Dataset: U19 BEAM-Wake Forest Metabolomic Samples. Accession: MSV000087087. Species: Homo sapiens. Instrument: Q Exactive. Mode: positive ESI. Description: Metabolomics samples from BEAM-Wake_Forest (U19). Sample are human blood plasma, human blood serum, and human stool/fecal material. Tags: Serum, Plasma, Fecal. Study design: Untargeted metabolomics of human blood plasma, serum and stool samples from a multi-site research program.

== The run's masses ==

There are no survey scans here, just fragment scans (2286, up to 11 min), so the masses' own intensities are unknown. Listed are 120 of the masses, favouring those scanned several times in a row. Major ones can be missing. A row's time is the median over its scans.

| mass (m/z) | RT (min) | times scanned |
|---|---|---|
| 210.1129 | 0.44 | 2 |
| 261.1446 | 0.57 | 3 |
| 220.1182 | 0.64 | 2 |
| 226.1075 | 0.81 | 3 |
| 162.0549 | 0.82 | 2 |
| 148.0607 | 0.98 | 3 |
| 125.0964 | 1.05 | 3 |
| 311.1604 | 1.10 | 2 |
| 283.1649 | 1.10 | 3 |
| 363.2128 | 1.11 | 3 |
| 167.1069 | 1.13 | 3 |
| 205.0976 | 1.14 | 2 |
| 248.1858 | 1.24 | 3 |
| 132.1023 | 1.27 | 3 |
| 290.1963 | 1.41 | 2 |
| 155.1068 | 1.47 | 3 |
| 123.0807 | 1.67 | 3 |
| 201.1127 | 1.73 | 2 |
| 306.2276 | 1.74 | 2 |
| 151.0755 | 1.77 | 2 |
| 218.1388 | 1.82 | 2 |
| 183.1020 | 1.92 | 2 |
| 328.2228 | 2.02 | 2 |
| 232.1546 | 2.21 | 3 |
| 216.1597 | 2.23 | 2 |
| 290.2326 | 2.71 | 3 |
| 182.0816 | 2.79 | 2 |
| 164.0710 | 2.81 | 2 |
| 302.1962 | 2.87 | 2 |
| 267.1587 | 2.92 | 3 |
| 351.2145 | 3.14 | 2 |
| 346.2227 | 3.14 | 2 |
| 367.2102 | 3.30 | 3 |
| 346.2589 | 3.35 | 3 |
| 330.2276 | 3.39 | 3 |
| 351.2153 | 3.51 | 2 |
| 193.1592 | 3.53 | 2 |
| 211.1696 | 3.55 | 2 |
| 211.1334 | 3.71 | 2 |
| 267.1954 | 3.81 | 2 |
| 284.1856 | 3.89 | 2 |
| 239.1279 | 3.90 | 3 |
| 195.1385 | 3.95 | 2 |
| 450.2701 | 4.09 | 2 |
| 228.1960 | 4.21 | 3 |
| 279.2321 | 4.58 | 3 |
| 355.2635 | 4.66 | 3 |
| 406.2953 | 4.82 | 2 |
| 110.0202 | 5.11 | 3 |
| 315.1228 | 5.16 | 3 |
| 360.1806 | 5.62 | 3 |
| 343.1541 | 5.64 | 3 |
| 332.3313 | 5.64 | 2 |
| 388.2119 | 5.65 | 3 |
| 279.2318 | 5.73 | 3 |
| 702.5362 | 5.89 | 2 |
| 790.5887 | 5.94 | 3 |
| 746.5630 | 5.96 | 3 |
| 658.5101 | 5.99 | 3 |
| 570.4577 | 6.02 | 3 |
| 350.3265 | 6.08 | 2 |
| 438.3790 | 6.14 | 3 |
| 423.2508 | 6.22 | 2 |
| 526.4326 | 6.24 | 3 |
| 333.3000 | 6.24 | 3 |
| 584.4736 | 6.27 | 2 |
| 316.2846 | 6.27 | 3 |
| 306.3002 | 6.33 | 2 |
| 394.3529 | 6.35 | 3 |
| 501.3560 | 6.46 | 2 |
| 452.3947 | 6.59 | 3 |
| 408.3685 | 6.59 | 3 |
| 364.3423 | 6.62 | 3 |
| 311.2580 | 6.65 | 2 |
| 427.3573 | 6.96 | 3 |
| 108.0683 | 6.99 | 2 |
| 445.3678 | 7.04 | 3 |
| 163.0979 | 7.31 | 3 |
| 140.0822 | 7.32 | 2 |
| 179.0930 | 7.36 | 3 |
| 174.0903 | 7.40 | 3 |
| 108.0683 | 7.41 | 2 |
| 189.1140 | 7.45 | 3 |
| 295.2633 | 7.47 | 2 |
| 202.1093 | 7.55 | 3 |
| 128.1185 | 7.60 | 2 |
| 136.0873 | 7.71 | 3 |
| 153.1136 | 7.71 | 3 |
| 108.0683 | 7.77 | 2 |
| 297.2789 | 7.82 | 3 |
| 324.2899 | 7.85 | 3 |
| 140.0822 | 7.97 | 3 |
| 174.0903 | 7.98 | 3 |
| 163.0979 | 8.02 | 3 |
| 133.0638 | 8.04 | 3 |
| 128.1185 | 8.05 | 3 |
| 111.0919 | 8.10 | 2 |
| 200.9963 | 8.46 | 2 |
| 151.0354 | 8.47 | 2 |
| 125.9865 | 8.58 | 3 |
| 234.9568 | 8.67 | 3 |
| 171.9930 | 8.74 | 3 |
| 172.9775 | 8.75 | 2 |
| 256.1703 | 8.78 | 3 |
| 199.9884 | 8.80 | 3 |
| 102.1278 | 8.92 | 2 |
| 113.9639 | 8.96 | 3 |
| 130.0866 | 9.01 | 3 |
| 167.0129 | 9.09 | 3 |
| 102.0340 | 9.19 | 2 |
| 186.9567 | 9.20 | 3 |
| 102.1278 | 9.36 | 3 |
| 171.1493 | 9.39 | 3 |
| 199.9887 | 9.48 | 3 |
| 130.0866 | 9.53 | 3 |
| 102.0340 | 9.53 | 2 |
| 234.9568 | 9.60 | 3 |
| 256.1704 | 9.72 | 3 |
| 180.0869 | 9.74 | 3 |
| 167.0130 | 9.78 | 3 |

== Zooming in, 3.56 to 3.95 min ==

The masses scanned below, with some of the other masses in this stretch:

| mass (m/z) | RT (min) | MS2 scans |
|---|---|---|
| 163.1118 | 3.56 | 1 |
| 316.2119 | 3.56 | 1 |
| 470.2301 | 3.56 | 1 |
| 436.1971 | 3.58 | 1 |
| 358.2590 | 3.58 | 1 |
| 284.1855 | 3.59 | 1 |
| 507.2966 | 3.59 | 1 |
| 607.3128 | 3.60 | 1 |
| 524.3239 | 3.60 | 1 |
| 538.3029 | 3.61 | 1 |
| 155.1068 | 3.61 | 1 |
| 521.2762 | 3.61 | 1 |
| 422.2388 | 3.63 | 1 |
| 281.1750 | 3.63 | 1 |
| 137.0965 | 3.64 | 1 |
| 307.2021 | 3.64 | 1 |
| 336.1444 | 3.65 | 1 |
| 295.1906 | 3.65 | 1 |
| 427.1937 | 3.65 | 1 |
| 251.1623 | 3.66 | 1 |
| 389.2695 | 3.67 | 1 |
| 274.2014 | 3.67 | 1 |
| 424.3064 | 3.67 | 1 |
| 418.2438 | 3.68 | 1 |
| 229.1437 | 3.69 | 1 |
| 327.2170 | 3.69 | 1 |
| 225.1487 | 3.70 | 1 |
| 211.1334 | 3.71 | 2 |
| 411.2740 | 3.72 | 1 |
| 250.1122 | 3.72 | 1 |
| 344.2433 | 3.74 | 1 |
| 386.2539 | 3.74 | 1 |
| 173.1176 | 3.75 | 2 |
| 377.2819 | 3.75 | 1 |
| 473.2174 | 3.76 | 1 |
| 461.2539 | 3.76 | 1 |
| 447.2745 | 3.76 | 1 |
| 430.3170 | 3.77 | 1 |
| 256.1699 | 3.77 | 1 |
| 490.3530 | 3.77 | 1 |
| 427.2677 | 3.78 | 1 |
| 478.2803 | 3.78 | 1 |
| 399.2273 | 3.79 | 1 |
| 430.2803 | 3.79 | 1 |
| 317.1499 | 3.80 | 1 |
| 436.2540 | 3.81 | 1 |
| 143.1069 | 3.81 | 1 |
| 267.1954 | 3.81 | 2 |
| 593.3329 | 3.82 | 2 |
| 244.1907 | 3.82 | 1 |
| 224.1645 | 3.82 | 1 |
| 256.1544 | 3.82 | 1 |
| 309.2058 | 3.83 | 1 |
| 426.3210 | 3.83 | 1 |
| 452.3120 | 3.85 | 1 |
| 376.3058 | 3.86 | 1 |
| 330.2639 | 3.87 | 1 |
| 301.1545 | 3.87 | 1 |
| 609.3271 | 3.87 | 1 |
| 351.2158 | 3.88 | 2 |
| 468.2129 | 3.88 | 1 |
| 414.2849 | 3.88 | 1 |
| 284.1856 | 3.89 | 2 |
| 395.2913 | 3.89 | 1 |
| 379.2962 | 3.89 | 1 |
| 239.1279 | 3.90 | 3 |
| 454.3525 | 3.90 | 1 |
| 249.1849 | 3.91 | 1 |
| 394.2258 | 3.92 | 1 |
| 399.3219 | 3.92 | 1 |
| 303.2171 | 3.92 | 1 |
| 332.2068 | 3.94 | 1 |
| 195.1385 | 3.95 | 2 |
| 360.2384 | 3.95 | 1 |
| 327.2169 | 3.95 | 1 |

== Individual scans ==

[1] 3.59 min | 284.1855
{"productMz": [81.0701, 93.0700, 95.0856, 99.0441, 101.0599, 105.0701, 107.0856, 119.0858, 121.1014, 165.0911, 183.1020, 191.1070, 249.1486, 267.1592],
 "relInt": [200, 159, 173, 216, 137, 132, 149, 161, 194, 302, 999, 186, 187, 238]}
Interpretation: Ion formula C15H26NO4+; adduct and structure open. (p = 0.93).
Annotated peaks: 267.1592: C15H23O4+ loss of NH3; 249.1486: C15H21O3+ loss of H2O + NH3; 191.1070: C12H15O2+; 183.1020: C10H15O3+ loss of C5H11NO; 165.0911: C10H13O2+ loss of C5H13NO2; 119.0858: C9H11+ loss of C6H15NO4; 107.0856: C8H11+ loss of C7H15NO4; 105.0701: C8H9+ loss of C7H17NO4; 101.0599: C5H9O2+ loss of C10H17NO2; 99.0441: C5H7O2+ loss of C10H19NO2; 95.0856: C7H11+ loss of C8H15NO4; 93.0700: C7H9+ loss of C8H17NO4; 81.0701: C6H9+

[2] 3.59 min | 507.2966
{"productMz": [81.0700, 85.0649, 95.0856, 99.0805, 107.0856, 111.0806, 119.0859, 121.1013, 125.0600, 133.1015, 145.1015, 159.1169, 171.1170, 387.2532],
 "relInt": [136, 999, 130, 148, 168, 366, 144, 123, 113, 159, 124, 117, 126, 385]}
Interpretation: Fragments with one fitting formula: 171.1170 C13H15+, 159.1169 C12H15+, 145.1015 C11H13+, 133.1015 C10H13+, 125.0600 C7H9O2+, 119.0859 C9H11+, 111.0806 C7H11O+, 107.0856 C8H11+, 99.0805 C6H11O+, 95.0856 C7H11+, 85.0649 C5H9O+, 81.0700 C6H9+. Formula candidates: C28H43O8+, score 0.31.

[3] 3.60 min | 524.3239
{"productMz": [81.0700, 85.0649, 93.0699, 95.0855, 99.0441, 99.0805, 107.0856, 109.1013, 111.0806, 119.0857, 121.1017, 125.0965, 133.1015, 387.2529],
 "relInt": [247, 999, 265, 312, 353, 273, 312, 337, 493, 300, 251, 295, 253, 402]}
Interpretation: Fragments with one fitting formula: 133.1015 C10H13+, 125.0965 C8H13O+, 119.0857 C9H11+, 111.0806 C7H11O+, 109.1013 C8H13+, 107.0856 C8H11+, 99.0805 C6H11O+, 99.0441 C5H7O2+, 95.0855 C7H11+, 93.0699 C7H9+, 85.0649 C5H9O+, 81.0700 C6H9+. Formula candidates: C25H50NO8S+, score 0.11.

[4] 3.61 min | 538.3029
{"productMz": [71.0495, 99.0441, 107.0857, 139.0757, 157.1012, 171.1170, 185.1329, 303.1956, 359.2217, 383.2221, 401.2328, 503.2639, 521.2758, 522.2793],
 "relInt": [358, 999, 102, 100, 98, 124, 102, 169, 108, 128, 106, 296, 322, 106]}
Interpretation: Ion C28H44NO9+, likely [M+NH4]+ of C28H40O9; structure open. (p = 0.77).
Annotated peaks: 521.2758: C28H41O9+ loss of NH3; 503.2639: C28H39O8+ loss of H2O + NH3; 401.2328: C24H33O5+ loss of C4H11NO4; 359.2217: C22H31O4+ loss of C6H13NO5; 303.1956: C19H27O3+; 185.1329: C14H17+; 171.1170: C13H15+; 157.1012: C12H13+; 139.0757: C8H11O2+; 107.0857: C8H11+; 99.0441: C5H7O2+; 71.0495: C4H7O+

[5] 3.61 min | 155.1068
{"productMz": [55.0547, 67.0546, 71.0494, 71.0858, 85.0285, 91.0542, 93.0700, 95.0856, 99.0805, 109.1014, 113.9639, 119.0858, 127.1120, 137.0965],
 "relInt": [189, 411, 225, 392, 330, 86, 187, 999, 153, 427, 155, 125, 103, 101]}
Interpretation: Ion formula C9H15O2+; adduct and structure open. (p = 1.00).
Annotated peaks: 137.0965: C9H13O+ loss of H2O; 127.1120: C8H15O+ loss of CO; 119.0858: C9H11+ loss of 2 H2O; 109.1014: C8H13+ loss of CH2O2; 99.0805: C6H11O+ loss of C3H4O; 95.0856: C7H11+ loss of C2H4O2; 93.0700: C7H9+ loss of C2H6O2; 91.0542: C7H7+; 85.0285: C4H5O2+ loss of C5H10; 71.0858: C5H11+ loss of C4H4O2; 71.0494: C4H7O+ loss of C5H8O; 67.0546: C5H7+ loss of C4H8O2; 55.0547: C4H7+ loss of C5H8O2

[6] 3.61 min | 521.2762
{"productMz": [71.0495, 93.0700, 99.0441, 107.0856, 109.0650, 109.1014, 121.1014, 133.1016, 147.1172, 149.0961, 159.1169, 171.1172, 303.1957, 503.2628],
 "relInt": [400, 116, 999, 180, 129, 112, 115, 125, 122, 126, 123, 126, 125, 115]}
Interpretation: Appears at about the same time as scan 4, and the two masses fit one molecule, C28H40O9, as [M+NH4]+ there and [M+H]+ here. So this ion is probably C28H41O9+.
Annotated peaks: 303.1957: C19H27O3+; 171.1172: C13H15+; 159.1169: C12H15+; 149.0961: C10H13O+; 147.1172: C11H15+; 133.1016: C10H13+; 109.1014: C8H13+; 109.0650: C7H9O+; 107.0856: C8H11+; 99.0441: C5H7O2+; 93.0700: C7H9+; 71.0495: C4H7O+

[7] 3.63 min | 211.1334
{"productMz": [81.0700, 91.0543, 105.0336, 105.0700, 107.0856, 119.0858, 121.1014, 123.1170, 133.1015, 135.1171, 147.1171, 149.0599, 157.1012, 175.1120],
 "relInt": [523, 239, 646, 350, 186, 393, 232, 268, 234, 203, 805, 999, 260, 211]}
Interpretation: Ion formula C12H19O3+; adduct and structure open. (p = 1.00).
Annotated peaks: 175.1120: C12H15O+ loss of 2 H2O; 157.1012: C12H13+ loss of 3 H2O; 149.0599: C9H9O2+; 147.1171: C11H15+ loss of CH2O2 + H2O; 135.1171: C10H15+ loss of C2H4O3; 133.1015: C10H13+ loss of C2H6O3; 123.1170: C9H15+ loss of C3H4O3; 119.0858: C9H11+ loss of C3H8O3; 107.0856: C8H11+ loss of C4H8O3; 105.0700: C8H9+ loss of C4H10O3; 105.0336: C7H5O+; 91.0543: C7H7+ loss of C5H12O3; 81.0700: C6H9+ loss of C6H10O3

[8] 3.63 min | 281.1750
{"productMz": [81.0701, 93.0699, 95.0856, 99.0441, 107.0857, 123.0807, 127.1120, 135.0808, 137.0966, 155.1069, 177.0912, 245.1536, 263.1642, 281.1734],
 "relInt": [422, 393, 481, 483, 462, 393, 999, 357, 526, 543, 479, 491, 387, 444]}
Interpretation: Ion formula C16H25O4+; adduct and structure open. (p = 1.00).
Annotated peaks: 281.1734: precursor; 263.1642: C16H23O3+ loss of H2O; 245.1536: C16H21O2+ loss of 2 H2O; 177.0912: C11H13O2+ loss of C5H12O2; 155.1069: C9H15O2+ loss of C7H10O2; 137.0966: C9H13O+ loss of C7H12O3; 135.0808: C9H11O+ loss of C7H14O3; 127.1120: C8H15O+ loss of C8H10O3; 123.0807: C8H11O+ loss of C8H14O3; 107.0857: C8H11+ loss of C8H14O4; 99.0441: C5H7O2+ loss of C11H18O2; 95.0856: C7H11+ loss of C9H14O4; 93.0699: C7H9+ loss of C9H16O4; 81.0701: C6H9+

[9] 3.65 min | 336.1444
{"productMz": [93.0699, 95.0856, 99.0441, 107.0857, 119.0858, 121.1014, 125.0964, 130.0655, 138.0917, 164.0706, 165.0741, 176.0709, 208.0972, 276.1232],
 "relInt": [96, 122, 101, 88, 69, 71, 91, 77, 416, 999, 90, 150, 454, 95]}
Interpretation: Ion formula probably C17H22NO6+. (p = 0.78).
Annotated peaks: 276.1232: C15H18NO4+ loss of C2H4O2; 208.0972: C11H14NO3+ loss of C6H8O3; 176.0709: C10H10NO2+ loss of C7H12O4; 164.0706: C9H10NO2+ loss of C8H12O4; 138.0917: C8H12NO+ loss of C9H10O5; 130.0655: C9H8N+; 125.0964: C8H13O+; 119.0858: C9H11+; 107.0857: C8H11+; 99.0441: C5H7O2+; 95.0856: C7H11+; 93.0699: C7H9+

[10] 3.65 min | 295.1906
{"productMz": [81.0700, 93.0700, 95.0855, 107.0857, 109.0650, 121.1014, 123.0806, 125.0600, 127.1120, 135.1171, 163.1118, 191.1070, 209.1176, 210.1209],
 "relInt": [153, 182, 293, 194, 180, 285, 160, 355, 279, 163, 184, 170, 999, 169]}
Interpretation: Ion C17H27O4+, likely [M+H]+ of C17H26O4; structure open. (p = 0.88).
Annotated peaks: 209.1176: C12H17O3+ loss of C5H10O; 191.1070: C12H15O2+ loss of C5H12O2; 163.1118: C11H15O+ loss of C6H12O3; 135.1171: C10H15+ loss of C7H12O4; 127.1120: C8H15O+ loss of C9H12O3; 125.0600: C7H9O2+ loss of C10H18O2; 123.0806: C8H11O+ loss of C9H16O3; 109.0650: C7H9O+ loss of C10H18O3; 107.0857: C8H11+ loss of C9H16O4; 95.0855: C7H11+; 93.0700: C7H9+; 81.0700: C6H9+

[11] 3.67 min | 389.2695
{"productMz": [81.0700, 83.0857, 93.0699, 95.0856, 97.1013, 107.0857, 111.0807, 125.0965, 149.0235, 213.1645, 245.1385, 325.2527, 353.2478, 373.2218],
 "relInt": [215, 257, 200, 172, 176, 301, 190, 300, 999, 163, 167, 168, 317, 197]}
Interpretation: Ion formula probably C24H37O4+. (p = 0.86).
Annotated peaks: 353.2478: C24H33O2+ loss of 2 H2O; 325.2527: C23H33O+ loss of CH2O2 + H2O; 213.1645: C16H21+ loss of C8H16O4; 149.0235: C8H5O3+; 125.0965: C8H13O+; 111.0807: C7H11O+; 107.0857: C8H11+; 97.1013: C7H13+; 95.0856: C7H11+; 93.0699: C7H9+; 83.0857: C6H11+; 81.0700: C6H9+

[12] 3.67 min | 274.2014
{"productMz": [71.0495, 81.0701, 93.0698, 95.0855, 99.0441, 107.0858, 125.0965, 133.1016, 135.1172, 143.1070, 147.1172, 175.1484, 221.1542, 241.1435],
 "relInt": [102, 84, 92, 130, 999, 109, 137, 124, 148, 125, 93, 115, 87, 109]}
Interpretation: Ion C14H28NO4+, likely [M+NH4]+ of C14H24O4; structure open. (p = 0.96).
Annotated peaks: 221.1542: C14H21O2+ loss of 2 H2O + NH3; 175.1484: C13H19+; 147.1172: C11H15+; 143.1070: C8H15O2+ loss of C6H13NO2; 135.1172: C10H15+; 133.1016: C10H13+; 125.0965: C8H13O+ loss of C6H15NO3; 107.0858: C8H11+; 99.0441: C5H7O2+ loss of C9H21NO2; 95.0855: C7H11+ loss of C7H17NO4; 93.0698: C7H9+; 81.0701: C6H9+ loss of C8H19NO4; 71.0495: C4H7O+

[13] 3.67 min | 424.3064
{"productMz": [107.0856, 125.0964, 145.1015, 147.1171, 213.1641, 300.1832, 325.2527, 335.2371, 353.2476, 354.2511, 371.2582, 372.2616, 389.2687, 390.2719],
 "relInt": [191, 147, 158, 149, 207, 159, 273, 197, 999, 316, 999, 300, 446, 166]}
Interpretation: Tentatively 3-alpha-7-beta-12-keto, CC(CCC(=O)O)C1CCC2C3C(O)CC4CC(O)CCC4(C)C3CC(=O)C12C (C24H38O5, [M+NH4]+). (p = 0.59). Class: Steroids and steroid derivatives.
Annotated peaks: 389.2687: C24H37O4+ loss of H2O + NH3; 371.2582: C24H35O3+ loss of 2 H2O + NH3; 353.2476: C24H33O2+; 335.2371: C24H31O+; 325.2527: C23H33O+; 213.1641: C16H21+; 147.1171: C11H15+; 145.1015: C11H13+; 125.0964: C8H13O+; 107.0856: C8H11+
Structure candidates for C24H38O5 [M+NH4]+, most likely first: 59% 3-alpha-7-beta-12-keto, CC(CCC(=O)O)C1CCC2C3C(O)CC4CC(O)CCC4(C)C3CC(=O)C12C; 9% 3alpha,12beta-Dihydroxy-11-oxo-5beta-cholan-24-oic Acid, CC(CCC(=O)O)C1CCC2C3CCC4CC(O)CCC4(C)C3C(=O)C(O)C12C; 4% CC(CCC(=O)O)C1CCC2C(CC=O)C(C3(C)CCC(O)CC3=O)CCC12C; 4% CC(CCC(=O)O)C1CC(=O)C2C3CCC4CC(O)CCC4(C)C3CC(O)C12C; 4% 3alpha,9alpha-Dihydroxy-11-oxo-5beta-cholan-24-oic Acid, CC(CCC(=O)O)C1CCC2C3CCC4CC(O)CCC4(C)C3(O)C(=O)CC12C; 20% other

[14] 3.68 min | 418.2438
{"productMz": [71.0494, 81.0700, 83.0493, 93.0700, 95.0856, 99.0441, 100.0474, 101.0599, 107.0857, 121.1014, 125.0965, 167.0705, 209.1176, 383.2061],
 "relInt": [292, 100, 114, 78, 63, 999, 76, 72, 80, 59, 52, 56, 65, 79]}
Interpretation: Ion C20H36NO8+, likely [M+NH4]+ of C20H32O8; structure open. (p = 0.95).
Annotated peaks: 383.2061: C20H31O7+ loss of H2O + NH3; 209.1176: C12H17O3+; 167.0705: C9H11O3+; 125.0965: C8H13O+; 107.0857: C8H11+; 101.0599: C5H9O2+; 99.0441: C5H7O2+; 95.0856: C7H11+; 93.0700: C7H9+; 83.0493: C5H7O+; 81.0700: C6H9+; 71.0494: C4H7O+

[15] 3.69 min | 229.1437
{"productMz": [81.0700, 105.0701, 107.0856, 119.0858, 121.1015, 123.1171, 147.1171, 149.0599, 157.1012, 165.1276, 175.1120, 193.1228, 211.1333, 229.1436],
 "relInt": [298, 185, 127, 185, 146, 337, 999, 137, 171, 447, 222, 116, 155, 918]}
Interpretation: Level 3: C12H20O4 | [M+H]+ | FA 12:2;O2 or isomer. Class: fatty acid.
Annotated peaks: 229.1436: precursor; 193.1228: C12H17O2+ loss of 2 H2O; 175.1120: C12H15O+ loss of 3 H2O; 165.1276: C11H17O+ loss of CH2O2 + H2O; 157.1012: C12H13+; 147.1171: C11H15+; 123.1171: C9H15+ loss of C3H6O4; 119.0858: C9H11+; 107.0856: C8H11+ loss of C4H10O4; 105.0701: C8H9+; 81.0700: C6H9+ loss of C6H12O4

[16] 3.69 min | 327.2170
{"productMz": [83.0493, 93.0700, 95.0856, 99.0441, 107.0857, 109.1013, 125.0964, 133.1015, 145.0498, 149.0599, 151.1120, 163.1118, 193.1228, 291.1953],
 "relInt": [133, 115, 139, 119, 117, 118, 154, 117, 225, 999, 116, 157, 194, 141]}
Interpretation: Ion formula C18H31O5+; adduct and structure open. (p = 0.93).
Annotated peaks: 291.1953: C18H27O3+ loss of 2 H2O; 193.1228: C12H17O2+ loss of C6H14O3; 163.1118: C11H15O+ loss of C7H16O4; 151.1120: C10H15O+ loss of C8H16O4; 149.0599: C9H9O2+; 145.0498: C6H9O4+ loss of C12H22O; 133.1015: C10H13+ loss of C8H18O5; 125.0964: C8H13O+; 109.1013: C8H13+; 107.0857: C8H11+; 99.0441: C5H7O2+; 95.0856: C7H11+; 93.0700: C7H9+; 83.0493: C5H7O+

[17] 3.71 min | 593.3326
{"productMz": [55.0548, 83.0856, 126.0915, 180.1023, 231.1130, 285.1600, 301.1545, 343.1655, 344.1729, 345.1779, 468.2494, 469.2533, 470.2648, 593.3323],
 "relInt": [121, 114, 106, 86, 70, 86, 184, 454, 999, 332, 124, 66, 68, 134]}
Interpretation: Ion formula probably C33H45N4O6+. (p = 0.86). Class: Tetrapyrroles and derivatives.
Annotated peaks: 593.3323: precursor; 470.2648: C26H36N3O5+ loss of C7H9NO; 468.2494: C26H34N3O5+ loss of C7H11NO; 344.1729: C19H24N2O4+•; 343.1655: C19H23N2O4+; 301.1545: C17H21N2O3+; 285.1600: C17H21N2O2+; 231.1130: C13H15N2O2+; 180.1023: C10H14NO2+; 126.0915: C7H12NO+; 83.0856: C6H11+; 55.0548: C4H7+
Structure candidates for C33H44N4O6 [M+H]+, most likely first: 16% CCC1=C(C)C(Cc2[nH]c(C=C3N=C(CC4NC(=O)C(C)C4CC)C(C)=C3CCC(=O)O)c(CCC(=O)O)c2C)NC1=O (in silico); 84% other

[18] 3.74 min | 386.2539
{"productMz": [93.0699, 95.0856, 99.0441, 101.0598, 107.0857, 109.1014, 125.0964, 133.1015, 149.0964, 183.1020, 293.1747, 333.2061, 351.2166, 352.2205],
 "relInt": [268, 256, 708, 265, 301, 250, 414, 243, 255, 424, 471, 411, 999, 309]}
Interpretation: Ion formula probably C20H36NO6+. (p = 0.85).
Annotated peaks: 351.2166: C20H31O5+ loss of H2O + NH3; 333.2061: C20H29O4+ loss of 2 H2O + NH3; 293.1747: C17H25O4+; 183.1020: C10H15O3+; 149.0964: C10H13O+; 133.1015: C10H13+; 125.0964: C8H13O+; 109.1014: C8H13+; 107.0857: C8H11+; 101.0598: C5H9O2+; 99.0441: C5H7O2+; 95.0856: C7H11+; 93.0699: C7H9+

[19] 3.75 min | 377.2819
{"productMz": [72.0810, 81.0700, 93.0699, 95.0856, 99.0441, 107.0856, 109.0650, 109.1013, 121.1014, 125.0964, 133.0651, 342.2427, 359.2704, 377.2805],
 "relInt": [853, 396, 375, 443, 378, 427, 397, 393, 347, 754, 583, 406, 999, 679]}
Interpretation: Fragments with one fitting formula: 125.0964 C8H13O+, 109.1013 C8H13+, 109.0650 C7H9O+, 107.0856 C8H11+, 99.0441 C5H7O2+, 95.0856 C7H11+, 93.0699 C7H9+, 81.0700 C6H9+, 72.0810 C4H10N+.

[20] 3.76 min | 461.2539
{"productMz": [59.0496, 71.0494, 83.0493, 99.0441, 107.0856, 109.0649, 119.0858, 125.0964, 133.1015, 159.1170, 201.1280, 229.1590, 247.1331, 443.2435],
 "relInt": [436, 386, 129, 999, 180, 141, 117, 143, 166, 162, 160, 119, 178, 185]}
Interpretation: Level 4: C26H37O7+.
Annotated peaks: 443.2435: C26H35O6+ loss of H2O; 247.1331: C15H19O3+; 229.1590: C16H21O+; 201.1280: C14H17O+; 159.1170: C12H15+; 133.1015: C10H13+; 125.0964: C8H13O+; 119.0858: C9H11+; 109.0649: C7H9O+; 107.0856: C8H11+; 99.0441: C5H7O2+; 83.0493: C5H7O+; 71.0494: C4H7O+; 59.0496: C3H7O+

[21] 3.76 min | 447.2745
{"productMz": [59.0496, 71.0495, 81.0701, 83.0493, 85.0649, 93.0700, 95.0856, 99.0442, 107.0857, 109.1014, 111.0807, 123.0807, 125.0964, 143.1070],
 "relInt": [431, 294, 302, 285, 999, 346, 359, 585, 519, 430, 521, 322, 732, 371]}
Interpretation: Ion formula probably C26H39O6+. (p = 0.64).
Annotated peaks: 143.1070: C8H15O2+; 125.0964: C8H13O+; 123.0807: C8H11O+; 111.0807: C7H11O+; 109.1014: C8H13+; 107.0857: C8H11+; 99.0442: C5H7O2+; 95.0856: C7H11+; 93.0700: C7H9+; 85.0649: C5H9O+; 83.0493: C5H7O+; 81.0701: C6H9+; 71.0495: C4H7O+; 59.0496: C3H7O+

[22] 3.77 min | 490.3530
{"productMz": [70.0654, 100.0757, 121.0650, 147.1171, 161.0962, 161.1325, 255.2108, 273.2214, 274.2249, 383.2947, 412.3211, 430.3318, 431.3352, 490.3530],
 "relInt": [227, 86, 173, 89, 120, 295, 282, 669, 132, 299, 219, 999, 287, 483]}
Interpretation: Ion formula C29H48NO5+; adduct and structure open. (p = 1.00). Class: Steroids and steroid derivatives.
Annotated peaks: 490.3530: precursor; 430.3318: C27H44NO3+ loss of C2H4O2; 412.3211: C27H42NO2+ loss of C2H6O3; 383.2947: C26H39O2+ loss of C3H9NO3; 273.2214: C19H29O+; 255.2108: C19H27+; 161.1325: C12H17+; 161.0962: C11H13O+; 147.1171: C11H15+; 121.0650: C8H9O+; 100.0757: C5H10NO+; 70.0654: C4H8N+

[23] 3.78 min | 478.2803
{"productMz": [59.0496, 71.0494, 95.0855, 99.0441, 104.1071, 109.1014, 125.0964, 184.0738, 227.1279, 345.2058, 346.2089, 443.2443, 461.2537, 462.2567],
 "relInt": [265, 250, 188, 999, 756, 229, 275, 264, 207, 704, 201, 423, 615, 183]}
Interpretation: Ion formula C26H40NO7+; adduct and structure open. (p = 0.95).
Annotated peaks: 461.2537: C26H37O7+ loss of NH3; 443.2443: C26H35O6+ loss of H2O + NH3; 345.2058: C21H29O4+ loss of C5H11NO3; 227.1279: C12H19O4+; 125.0964: C8H13O+; 109.1014: C8H13+; 99.0441: C5H7O2+; 95.0855: C7H11+; 71.0494: C4H7O+; 59.0496: C3H7O+

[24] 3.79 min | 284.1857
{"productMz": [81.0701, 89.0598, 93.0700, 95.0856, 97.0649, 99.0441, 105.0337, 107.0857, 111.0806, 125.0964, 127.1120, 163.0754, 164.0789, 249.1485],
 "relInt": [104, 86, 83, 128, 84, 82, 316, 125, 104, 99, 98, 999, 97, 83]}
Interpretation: Ion C15H26NO4+, likely [M+NH4]+ of C15H22O4; structure open. Much of the strong signal is not assigned to this ion.

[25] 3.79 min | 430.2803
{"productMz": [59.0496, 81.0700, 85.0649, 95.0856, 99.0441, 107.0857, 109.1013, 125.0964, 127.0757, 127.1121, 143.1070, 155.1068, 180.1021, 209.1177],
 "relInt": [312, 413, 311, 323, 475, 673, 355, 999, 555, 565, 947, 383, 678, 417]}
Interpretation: Ion formula C22H40NO7+; adduct and structure open. (p = 0.99).
Annotated peaks: 209.1177: C12H17O3+; 180.1021: C10H14NO2+; 155.1068: C9H15O2+; 143.1070: C8H15O2+; 127.1121: C8H15O+; 127.0757: C7H11O2+; 125.0964: C8H13O+; 109.1013: C8H13+; 107.0857: C8H11+; 99.0441: C5H7O2+; 95.0856: C7H11+; 85.0649: C5H9O+; 81.0700: C6H9+; 59.0496: C3H7O+

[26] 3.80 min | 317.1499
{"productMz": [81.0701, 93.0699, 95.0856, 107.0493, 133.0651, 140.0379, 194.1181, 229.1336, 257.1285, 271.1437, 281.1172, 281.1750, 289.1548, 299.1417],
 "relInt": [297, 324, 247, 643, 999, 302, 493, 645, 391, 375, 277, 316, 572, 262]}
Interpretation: Ion C17H21N2O4+, likely [M+H]+ of C17H20N2O4; structure open. (p = 0.82).
Annotated peaks: 289.1548: C16H21N2O3+ loss of CO; 271.1437: C16H19N2O2+ loss of CH2O2; 257.1285: C15H17N2O2+ loss of C2H4O2; 229.1336: C14H17N2O+ loss of C3H4O3; 194.1181: C11H16NO2+ loss of C6H5NO2; 133.0651: C9H9O+ loss of C8H12N2O3; 107.0493: C7H7O+; 95.0856: C7H11+; 93.0699: C7H9+; 81.0701: C6H9+

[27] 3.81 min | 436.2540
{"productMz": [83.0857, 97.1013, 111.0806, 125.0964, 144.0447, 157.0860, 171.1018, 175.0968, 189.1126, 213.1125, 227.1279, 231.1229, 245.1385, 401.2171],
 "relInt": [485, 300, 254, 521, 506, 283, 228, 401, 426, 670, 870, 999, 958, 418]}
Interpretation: Ion formula C20H38NO9+; adduct and structure open. (p = 0.99). Class: Glycerolipids.
Annotated peaks: 401.2171: C20H33O8+ loss of H2O + NH3; 245.1385: C12H21O5+ loss of C8H17NO4; 231.1229: C11H19O5+; 227.1279: C12H19O4+; 213.1125: C11H17O4+; 189.1126: C9H17O4+; 175.0968: C8H15O4+; 171.1018: C9H15O3+; 157.0860: C8H13O3+; 125.0964: C8H13O+; 111.0806: C7H11O+; 97.1013: C7H13+; 83.0857: C6H11+

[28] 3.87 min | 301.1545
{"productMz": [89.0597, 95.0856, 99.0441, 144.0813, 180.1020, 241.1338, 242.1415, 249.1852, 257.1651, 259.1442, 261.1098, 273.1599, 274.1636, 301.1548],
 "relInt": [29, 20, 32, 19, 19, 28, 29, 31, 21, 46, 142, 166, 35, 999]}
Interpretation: Ion formula probably C17H21N2O3+. This spectrum alone may not be enough to confirm it. (p = 0.57).
Annotated peaks: 301.1548: precursor; 273.1599: C16H21N2O2+ loss of CO; 259.1442: C15H19N2O2+ loss of C2H2O; 257.1651: C16H21N2O+ loss of CO2; 242.1415: C15H18N2O+•; 241.1338: C15H17N2O+ loss of C2H4O2; 180.1020: C10H14NO2+ loss of C7H7NO; 144.0813: C10H10N+ loss of C7H11NO3; 99.0441: C5H7O2+; 95.0856: C7H11+

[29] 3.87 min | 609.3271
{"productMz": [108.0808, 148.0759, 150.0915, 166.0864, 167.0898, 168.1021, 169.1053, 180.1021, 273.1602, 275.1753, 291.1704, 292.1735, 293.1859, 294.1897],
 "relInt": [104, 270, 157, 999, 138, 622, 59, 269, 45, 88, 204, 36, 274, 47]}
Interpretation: Ion formula C33H45N4O7+; adduct and structure open. (p = 0.96).
Annotated peaks: 293.1859: C16H25N2O3+; 291.1704: C16H23N2O3+; 275.1753: C16H23N2O2+; 273.1602: C16H21N2O2+; 180.1021: C10H14NO2+; 168.1021: C9H14NO2+; 166.0864: C9H12NO2+; 150.0915: C9H12NO+; 148.0759: C9H10NO+; 108.0808: C7H10N+

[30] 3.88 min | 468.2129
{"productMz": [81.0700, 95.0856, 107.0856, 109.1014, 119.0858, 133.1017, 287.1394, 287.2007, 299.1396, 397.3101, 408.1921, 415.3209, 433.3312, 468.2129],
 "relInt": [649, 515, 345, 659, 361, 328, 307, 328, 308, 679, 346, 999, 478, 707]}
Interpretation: Ion C25H30N3O6+, likely [M+H]+ of C25H29N3O6; structure open. (p = 0.92). Class: Tetrapyrroles and derivatives. A better scan would help confirm this.
Annotated peaks: 468.2129: precursor; 408.1921: C23H26N3O4+ loss of C2H4O2; 299.1396: C17H19N2O3+ loss of C8H11NO3; 287.2007: C19H27O2+ loss of C6H3N3O4; 287.1394: C16H19N2O3+ loss of C9H11NO3; 133.1017: C10H13+; 119.0858: C9H11+; 109.1014: C8H13+; 107.0856: C8H11+; 95.0856: C7H11+; 81.0700: C6H9+

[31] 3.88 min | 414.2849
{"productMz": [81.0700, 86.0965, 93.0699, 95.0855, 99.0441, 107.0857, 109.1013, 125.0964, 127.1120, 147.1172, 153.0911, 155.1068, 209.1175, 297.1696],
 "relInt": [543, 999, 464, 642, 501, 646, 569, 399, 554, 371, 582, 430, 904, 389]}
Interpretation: Ion formula probably C22H40NO6+. (p = 0.80).
Annotated peaks: 297.1696: C16H25O5+ loss of C6H15NO; 209.1175: C12H17O3+; 155.1068: C9H15O2+; 153.0911: C9H13O2+; 147.1172: C11H15+; 127.1120: C8H15O+; 125.0964: C8H13O+; 109.1013: C8H13+; 107.0857: C8H11+; 99.0441: C5H7O2+; 95.0855: C7H11+; 93.0699: C7H9+; 86.0965: C5H12N+; 81.0700: C6H9+

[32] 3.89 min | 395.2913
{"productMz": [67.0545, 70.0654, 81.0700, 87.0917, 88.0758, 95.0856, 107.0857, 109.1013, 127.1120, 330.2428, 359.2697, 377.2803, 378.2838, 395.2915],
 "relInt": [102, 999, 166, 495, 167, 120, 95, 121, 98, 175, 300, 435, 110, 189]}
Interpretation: Ion C22H39N2O4+, likely [M+H]+ of C22H38N2O4; structure open. (p = 0.81).
Annotated peaks: 395.2915: precursor; 377.2803: C22H37N2O3+ loss of H2O; 359.2697: C22H35N2O2+ loss of 2 H2O; 330.2428: C21H32NO2+; 127.1120: C8H15O+; 109.1013: C8H13+; 107.0857: C8H11+; 95.0856: C7H11+; 88.0758: C4H10NO+; 87.0917: C4H11N2+; 81.0700: C6H9+; 70.0654: C4H8N+; 67.0545: C5H7+

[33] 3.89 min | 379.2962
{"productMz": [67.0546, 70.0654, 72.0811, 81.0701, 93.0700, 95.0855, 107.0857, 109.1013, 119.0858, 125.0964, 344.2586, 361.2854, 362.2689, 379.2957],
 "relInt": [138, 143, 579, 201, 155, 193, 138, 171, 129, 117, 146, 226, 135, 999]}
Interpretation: Ion formula C22H39N2O3+; adduct and structure open. (p = 0.98).
Annotated peaks: 379.2957: precursor; 362.2689: C22H36NO3+ loss of NH3; 361.2854: C22H37N2O2+ loss of H2O; 344.2586: C22H34NO2+ loss of H2O + NH3; 125.0964: C8H13O+; 119.0858: C9H11+; 109.1013: C8H13+; 107.0857: C8H11+; 95.0855: C7H11+; 93.0700: C7H9+; 81.0701: C6H9+; 72.0811: C4H10N+; 70.0654: C4H8N+; 67.0546: C5H7+

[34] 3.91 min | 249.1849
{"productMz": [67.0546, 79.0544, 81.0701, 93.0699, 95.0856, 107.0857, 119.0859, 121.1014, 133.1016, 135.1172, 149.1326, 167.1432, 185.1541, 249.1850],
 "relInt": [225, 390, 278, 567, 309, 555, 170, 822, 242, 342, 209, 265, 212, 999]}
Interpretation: Ion formula C16H25O2+; adduct and structure open. (p = 1.00).
Annotated peaks: 249.1850: precursor; 185.1541: C11H21O2+ loss of C5H4; 167.1432: C11H19O+ loss of C5H6O; 149.1326: C11H17+ loss of C5H8O2; 135.1172: C10H15+ loss of C6H10O2; 133.1016: C10H13+ loss of C6H12O2; 119.0859: C9H11+ loss of C7H14O2; 107.0857: C8H11+ loss of C8H14O2; 95.0856: C7H11+ loss of C9H14O2; 93.0699: C7H9+ loss of C9H16O2; 81.0701: C6H9+ loss of C10H16O2; 79.0544: C6H7+ loss of C10H18O2; 67.0546: C5H7+ loss of C11H18O2

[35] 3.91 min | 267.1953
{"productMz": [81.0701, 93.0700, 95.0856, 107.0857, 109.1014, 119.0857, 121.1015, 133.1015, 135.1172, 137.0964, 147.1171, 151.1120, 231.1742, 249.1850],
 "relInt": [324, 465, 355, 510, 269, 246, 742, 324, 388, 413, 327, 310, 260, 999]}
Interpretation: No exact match. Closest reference: FA 18:2;O3 ([M+H-2H2O]+ 293.2111), shifted by -26.0157 (-C2H2). Ion formula C16H27O3+. The link is tentative.
Annotated peaks: 249.1850: C16H25O2+ loss of H2O; 231.1742: C16H23O+ loss of 2 H2O; 151.1120: C10H15O+ loss of C6H12O2; 147.1171: C11H15+ loss of C5H12O3; 137.0964: C9H13O+ loss of C7H14O2; 135.1172: C10H15+ loss of C6H12O3; 133.1015: C10H13+ loss of C6H14O3; 119.0857: C9H11+ loss of C7H16O3; 109.1014: C8H13+ loss of C8H14O3; 107.0857: C8H11+ loss of C8H16O3; 95.0856: C7H11+ loss of C9H16O3; 93.0700: C7H9+ loss of C9H18O3; 81.0701: C6H9+ loss of C10H18O3

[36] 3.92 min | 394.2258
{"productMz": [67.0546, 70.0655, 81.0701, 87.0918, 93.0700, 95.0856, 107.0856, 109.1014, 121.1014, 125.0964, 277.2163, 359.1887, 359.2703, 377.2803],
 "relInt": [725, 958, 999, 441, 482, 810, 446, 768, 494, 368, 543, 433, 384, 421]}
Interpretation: Ion formula C18H36NO6S+; adduct and structure open. (p = 0.97).
Annotated peaks: 359.1887: C18H31O5S+ loss of H2O + NH3; 125.0964: C8H13O+; 109.1014: C8H13+; 107.0856: C8H11+; 95.0856: C7H11+; 93.0700: C7H9+; 81.0701: C6H9+; 67.0546: C5H7+

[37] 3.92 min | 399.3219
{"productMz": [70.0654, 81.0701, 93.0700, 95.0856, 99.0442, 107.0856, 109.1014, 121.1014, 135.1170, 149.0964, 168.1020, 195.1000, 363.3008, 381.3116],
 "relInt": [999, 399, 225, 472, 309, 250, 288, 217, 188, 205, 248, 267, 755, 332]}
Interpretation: Ion formula probably C22H43N2O4+. (p = 0.57).
Annotated peaks: 381.3116: C22H41N2O3+ loss of H2O; 363.3008: C22H39N2O2+ loss of 2 H2O; 168.1020: C9H14NO2+; 149.0964: C10H13O+; 135.1170: C10H15+; 109.1014: C8H13+; 107.0856: C8H11+; 99.0442: C5H7O2+; 95.0856: C7H11+; 93.0700: C7H9+; 81.0701: C6H9+; 70.0654: C4H8N+

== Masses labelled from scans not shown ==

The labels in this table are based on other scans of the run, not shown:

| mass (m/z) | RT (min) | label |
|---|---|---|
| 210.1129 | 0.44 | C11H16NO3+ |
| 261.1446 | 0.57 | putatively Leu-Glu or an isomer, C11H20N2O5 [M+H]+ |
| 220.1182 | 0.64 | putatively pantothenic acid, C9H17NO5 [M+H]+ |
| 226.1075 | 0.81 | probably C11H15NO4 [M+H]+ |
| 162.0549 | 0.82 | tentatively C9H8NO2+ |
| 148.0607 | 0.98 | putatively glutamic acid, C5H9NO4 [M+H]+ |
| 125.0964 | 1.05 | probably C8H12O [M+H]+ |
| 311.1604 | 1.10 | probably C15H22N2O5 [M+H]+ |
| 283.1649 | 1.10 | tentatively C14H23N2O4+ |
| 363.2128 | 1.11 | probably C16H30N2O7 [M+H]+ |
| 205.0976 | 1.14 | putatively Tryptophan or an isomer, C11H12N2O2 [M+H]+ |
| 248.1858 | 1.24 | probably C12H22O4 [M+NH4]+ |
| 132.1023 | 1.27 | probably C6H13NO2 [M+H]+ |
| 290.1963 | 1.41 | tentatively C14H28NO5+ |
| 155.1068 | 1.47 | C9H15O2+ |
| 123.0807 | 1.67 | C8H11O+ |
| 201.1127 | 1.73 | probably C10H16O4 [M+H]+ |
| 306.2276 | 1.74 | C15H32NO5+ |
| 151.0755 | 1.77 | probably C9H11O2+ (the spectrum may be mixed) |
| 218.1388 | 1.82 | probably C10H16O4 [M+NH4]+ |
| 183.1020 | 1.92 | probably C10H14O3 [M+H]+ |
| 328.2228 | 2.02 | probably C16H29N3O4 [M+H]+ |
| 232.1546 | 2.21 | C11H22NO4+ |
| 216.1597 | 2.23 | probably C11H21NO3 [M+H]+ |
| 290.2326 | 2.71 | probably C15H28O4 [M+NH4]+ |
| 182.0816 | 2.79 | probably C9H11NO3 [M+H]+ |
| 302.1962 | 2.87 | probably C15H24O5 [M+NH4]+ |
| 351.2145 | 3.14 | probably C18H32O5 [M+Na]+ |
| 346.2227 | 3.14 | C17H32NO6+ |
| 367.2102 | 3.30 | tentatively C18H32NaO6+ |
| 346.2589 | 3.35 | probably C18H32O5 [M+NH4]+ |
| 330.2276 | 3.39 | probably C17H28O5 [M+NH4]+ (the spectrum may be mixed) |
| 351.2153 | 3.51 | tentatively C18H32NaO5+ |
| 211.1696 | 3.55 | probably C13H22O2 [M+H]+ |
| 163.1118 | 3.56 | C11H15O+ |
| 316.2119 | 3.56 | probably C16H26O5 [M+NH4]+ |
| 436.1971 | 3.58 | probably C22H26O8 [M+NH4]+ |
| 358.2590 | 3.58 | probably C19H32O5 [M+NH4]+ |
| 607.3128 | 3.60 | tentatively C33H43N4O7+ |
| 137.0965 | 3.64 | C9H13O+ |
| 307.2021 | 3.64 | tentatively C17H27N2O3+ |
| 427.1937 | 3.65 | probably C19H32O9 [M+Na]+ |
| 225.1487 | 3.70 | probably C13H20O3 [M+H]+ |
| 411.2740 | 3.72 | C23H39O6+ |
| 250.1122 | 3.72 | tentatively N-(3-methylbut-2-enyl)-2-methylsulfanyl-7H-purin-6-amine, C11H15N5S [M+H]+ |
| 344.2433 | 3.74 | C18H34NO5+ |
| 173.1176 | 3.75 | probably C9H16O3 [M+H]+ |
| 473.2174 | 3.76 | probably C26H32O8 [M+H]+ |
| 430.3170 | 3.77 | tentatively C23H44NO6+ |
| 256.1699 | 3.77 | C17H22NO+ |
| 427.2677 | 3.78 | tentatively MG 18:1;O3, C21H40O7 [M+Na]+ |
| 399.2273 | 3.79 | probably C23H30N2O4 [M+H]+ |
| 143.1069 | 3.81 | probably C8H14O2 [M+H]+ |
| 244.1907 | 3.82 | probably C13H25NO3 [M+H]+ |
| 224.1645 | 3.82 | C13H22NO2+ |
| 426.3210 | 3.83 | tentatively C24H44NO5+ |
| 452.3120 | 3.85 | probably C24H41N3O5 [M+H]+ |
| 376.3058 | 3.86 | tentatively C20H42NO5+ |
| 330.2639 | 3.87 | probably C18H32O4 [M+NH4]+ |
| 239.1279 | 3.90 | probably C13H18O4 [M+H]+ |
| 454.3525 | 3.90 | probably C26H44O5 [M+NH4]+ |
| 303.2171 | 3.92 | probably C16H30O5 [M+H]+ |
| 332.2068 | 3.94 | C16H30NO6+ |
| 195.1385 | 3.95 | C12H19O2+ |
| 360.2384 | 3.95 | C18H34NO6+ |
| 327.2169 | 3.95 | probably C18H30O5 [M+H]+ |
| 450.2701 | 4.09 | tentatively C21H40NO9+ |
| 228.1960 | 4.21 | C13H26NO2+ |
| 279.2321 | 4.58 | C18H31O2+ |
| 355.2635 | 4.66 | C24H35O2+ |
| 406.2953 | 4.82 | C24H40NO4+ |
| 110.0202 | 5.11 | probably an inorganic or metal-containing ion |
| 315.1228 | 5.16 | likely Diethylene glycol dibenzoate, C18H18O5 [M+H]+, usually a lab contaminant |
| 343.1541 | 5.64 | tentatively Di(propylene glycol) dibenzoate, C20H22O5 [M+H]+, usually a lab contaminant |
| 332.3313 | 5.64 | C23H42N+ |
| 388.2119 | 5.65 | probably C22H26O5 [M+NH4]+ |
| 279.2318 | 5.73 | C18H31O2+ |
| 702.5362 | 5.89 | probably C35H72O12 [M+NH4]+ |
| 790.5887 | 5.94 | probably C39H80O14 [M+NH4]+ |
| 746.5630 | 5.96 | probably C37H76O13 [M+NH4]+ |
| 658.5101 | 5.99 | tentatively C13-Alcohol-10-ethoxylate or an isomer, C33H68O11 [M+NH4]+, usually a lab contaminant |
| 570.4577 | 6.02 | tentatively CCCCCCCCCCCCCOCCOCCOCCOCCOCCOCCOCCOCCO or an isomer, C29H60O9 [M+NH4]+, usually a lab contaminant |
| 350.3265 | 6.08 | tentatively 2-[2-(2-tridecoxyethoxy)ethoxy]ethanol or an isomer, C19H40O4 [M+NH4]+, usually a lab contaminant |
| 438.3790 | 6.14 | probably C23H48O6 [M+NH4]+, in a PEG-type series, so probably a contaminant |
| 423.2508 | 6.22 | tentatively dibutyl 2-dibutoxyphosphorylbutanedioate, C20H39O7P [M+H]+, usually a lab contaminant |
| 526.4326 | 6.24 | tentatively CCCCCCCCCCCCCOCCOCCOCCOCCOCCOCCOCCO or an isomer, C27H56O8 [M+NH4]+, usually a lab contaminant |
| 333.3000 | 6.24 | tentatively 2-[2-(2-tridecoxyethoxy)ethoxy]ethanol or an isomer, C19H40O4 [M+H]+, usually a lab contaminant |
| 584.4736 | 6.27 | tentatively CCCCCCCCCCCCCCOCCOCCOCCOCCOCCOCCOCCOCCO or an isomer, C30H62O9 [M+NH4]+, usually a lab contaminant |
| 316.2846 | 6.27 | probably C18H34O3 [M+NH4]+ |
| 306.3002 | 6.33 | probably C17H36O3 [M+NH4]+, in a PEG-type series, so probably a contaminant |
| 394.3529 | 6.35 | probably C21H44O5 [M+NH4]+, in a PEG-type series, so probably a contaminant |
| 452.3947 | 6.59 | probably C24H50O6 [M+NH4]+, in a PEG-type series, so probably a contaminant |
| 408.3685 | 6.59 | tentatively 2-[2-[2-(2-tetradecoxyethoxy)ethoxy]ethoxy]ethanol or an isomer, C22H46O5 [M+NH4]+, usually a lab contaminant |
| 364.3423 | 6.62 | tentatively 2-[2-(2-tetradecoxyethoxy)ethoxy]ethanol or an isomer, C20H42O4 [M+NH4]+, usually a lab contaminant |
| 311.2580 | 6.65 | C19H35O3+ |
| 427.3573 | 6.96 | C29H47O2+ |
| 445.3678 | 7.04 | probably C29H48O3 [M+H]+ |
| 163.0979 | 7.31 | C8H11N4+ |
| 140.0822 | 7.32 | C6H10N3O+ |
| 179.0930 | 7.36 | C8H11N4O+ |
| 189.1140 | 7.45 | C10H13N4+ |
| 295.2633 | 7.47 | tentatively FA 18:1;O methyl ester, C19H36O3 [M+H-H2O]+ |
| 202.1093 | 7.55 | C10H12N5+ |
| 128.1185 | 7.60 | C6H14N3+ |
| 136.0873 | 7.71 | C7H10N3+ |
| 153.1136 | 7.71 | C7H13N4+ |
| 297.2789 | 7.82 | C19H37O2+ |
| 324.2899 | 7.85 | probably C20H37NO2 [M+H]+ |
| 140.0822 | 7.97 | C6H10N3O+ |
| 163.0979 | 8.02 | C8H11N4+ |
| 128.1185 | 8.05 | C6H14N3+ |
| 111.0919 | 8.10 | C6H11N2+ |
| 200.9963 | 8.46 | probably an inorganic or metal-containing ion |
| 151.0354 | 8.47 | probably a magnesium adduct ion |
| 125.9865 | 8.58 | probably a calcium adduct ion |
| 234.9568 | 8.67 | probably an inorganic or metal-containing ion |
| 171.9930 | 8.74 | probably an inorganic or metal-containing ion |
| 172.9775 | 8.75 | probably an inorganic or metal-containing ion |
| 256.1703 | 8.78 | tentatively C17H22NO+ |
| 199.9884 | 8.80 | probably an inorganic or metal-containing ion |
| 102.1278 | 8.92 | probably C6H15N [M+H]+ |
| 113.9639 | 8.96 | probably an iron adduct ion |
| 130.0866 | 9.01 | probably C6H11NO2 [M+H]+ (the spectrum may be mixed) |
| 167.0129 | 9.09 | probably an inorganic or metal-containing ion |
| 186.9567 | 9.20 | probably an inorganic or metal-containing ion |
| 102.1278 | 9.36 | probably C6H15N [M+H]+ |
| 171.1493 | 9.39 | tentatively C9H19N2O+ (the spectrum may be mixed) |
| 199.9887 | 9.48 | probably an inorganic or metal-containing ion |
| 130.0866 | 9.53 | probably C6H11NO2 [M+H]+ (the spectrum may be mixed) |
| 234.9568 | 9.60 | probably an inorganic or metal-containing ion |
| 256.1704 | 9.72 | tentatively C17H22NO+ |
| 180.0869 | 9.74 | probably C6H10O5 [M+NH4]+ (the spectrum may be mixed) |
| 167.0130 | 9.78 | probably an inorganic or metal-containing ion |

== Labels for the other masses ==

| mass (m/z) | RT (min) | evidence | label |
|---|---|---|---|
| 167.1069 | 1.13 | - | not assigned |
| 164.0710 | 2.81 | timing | probably [M+H-H2O]+ of the molecule that gives 182.0816 (C9H11NO3) |
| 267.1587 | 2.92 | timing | probably [M+H-H2O]+ of the molecule that gives 302.1962 (C15H24O5) |
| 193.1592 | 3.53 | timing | probably [M+H-H2O]+ of the molecule that gives 211.1696 (C13H22O2) |
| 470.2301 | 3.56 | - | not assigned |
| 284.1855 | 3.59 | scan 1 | C15H26NO4+ |
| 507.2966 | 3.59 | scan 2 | not assigned |
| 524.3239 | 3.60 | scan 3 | not assigned |
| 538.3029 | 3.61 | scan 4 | probably C28H40O9 [M+NH4]+ |
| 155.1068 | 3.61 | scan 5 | C9H15O2+ |
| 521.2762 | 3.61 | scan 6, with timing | probably [M+H]+ of the molecule that gives 538.3029 (C28H40O9) |
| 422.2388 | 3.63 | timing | probably [M+NH4]+ of the molecule that gives 427.1937 (C19H32O9) |
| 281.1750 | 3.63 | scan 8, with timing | probably [M+H-H2O]+ of the molecule that gives 316.2119 (C16H26O5) |
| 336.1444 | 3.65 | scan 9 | tentatively C17H22NO6+ |
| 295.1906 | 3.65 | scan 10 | probably C17H26O4 [M+H]+ |
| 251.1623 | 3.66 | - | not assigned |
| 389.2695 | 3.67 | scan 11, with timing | probably [M+H-H2O]+ of the molecule that gives 424.3064 (tentatively 3-alpha-7-beta-12-keto) |
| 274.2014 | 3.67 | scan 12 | probably C14H24O4 [M+NH4]+ |
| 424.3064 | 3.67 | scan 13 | tentatively 3-alpha-7-beta-12-keto, C24H38O5 [M+NH4]+ |
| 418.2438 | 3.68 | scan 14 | probably C20H32O8 [M+NH4]+ |
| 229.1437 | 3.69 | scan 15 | tentatively FA 12:2;O2 or an isomer, C12H20O4 [M+H]+ |
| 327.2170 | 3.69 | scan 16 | C18H31O5+ |
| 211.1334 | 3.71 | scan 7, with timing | probably [M+H-H2O]+ of the molecule that gives 229.1437 (tentatively FA 12:2;O2 or an isomer) |
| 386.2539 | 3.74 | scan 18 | tentatively C20H36NO6+ |
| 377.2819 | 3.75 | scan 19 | not assigned |
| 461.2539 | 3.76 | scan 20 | C26H37O7+ |
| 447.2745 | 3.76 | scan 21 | tentatively C26H39O6+ |
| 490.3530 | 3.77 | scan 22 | C29H48NO5+ |
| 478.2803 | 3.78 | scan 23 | C26H40NO7+ |
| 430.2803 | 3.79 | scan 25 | C22H40NO7+ |
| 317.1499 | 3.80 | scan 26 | probably C17H20N2O4 [M+H]+ |
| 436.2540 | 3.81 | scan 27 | C20H38NO9+ |
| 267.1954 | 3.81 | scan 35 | C16H27O3+ |
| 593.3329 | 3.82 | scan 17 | tentatively C33H45N4O6+ |
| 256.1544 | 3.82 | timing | probably [M+NH4]+ of the molecule that gives 239.1279 (C13H18O4) |
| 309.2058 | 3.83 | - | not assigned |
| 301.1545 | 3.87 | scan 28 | tentatively C17H21N2O3+ |
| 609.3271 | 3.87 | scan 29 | C33H45N4O7+ |
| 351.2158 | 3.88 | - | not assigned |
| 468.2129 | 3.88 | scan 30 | probably C25H29N3O6 [M+H]+ |
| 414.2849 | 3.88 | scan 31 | tentatively C22H40NO6+ |
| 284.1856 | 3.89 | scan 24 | probably C15H22O4 [M+NH4]+ (the spectrum may be mixed) |
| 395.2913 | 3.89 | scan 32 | probably C22H38N2O4 [M+H]+ |
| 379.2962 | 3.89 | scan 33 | C22H39N2O3+ |
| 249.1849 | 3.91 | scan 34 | C16H25O2+ |
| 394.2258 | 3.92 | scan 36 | C18H36NO6S+ |
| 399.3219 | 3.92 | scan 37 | tentatively C22H43N2O4+ |
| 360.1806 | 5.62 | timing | probably [M+NH4]+ of the molecule that gives 343.1541 (tentatively Di(propylene glycol) dibenzoate), usually a lab contaminant |
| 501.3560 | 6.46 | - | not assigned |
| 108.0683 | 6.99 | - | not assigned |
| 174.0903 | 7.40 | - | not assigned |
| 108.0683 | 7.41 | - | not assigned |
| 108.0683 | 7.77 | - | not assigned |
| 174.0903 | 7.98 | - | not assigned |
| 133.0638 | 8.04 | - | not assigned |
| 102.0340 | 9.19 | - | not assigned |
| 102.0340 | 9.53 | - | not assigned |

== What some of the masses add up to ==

- At 2.79 min, 2 masses probably come from one molecule, C9H11NO3: 182.0816 [M+H]+ and 164.0710 [M+H-H2O]+.
- At 2.87 min, 2 masses probably come from one molecule, C15H24O5: 302.1962 [M+NH4]+ and 267.1587 [M+H-H2O]+.
- At 3.55 min, 2 masses probably come from one molecule, C13H22O2: 211.1696 [M+H]+ and 193.1592 [M+H-H2O]+.
- At 3.56 min, 2 masses probably come from one molecule, C16H26O5: 316.2119 [M+NH4]+ and 281.1750 [M+H-H2O]+.
- At 3.61 min, 2 masses probably come from one molecule, C28H40O9: 538.3029 [M+NH4]+ and 521.2762 [M+H]+.
- At 3.65 min, 2 masses probably come from one molecule, C19H32O9: 427.1937 [M+Na]+ and 422.2388 [M+NH4]+.
- At 3.67 min, 2 masses probably come from one molecule, tentatively 3-alpha-7-beta-12-keto (C24H38O5): 424.3064 [M+NH4]+ and 389.2695 [M+H-H2O]+.
- At 3.69 min, 2 masses probably come from one molecule, tentatively FA 12:2;O2 or an isomer (C12H20O4): 229.1437 [M+H]+ and 211.1334 [M+H-H2O]+.
- At 3.90 min, 2 masses probably come from one molecule, C13H18O4: 239.1279 [M+H]+ and 256.1544 [M+NH4]+.
- At 5.64 min, 2 masses probably come from one molecule, tentatively Di(propylene glycol) dibenzoate (C20H22O5), usually a lab contaminant: 343.1541 [M+H]+ and 360.1806 [M+NH4]+.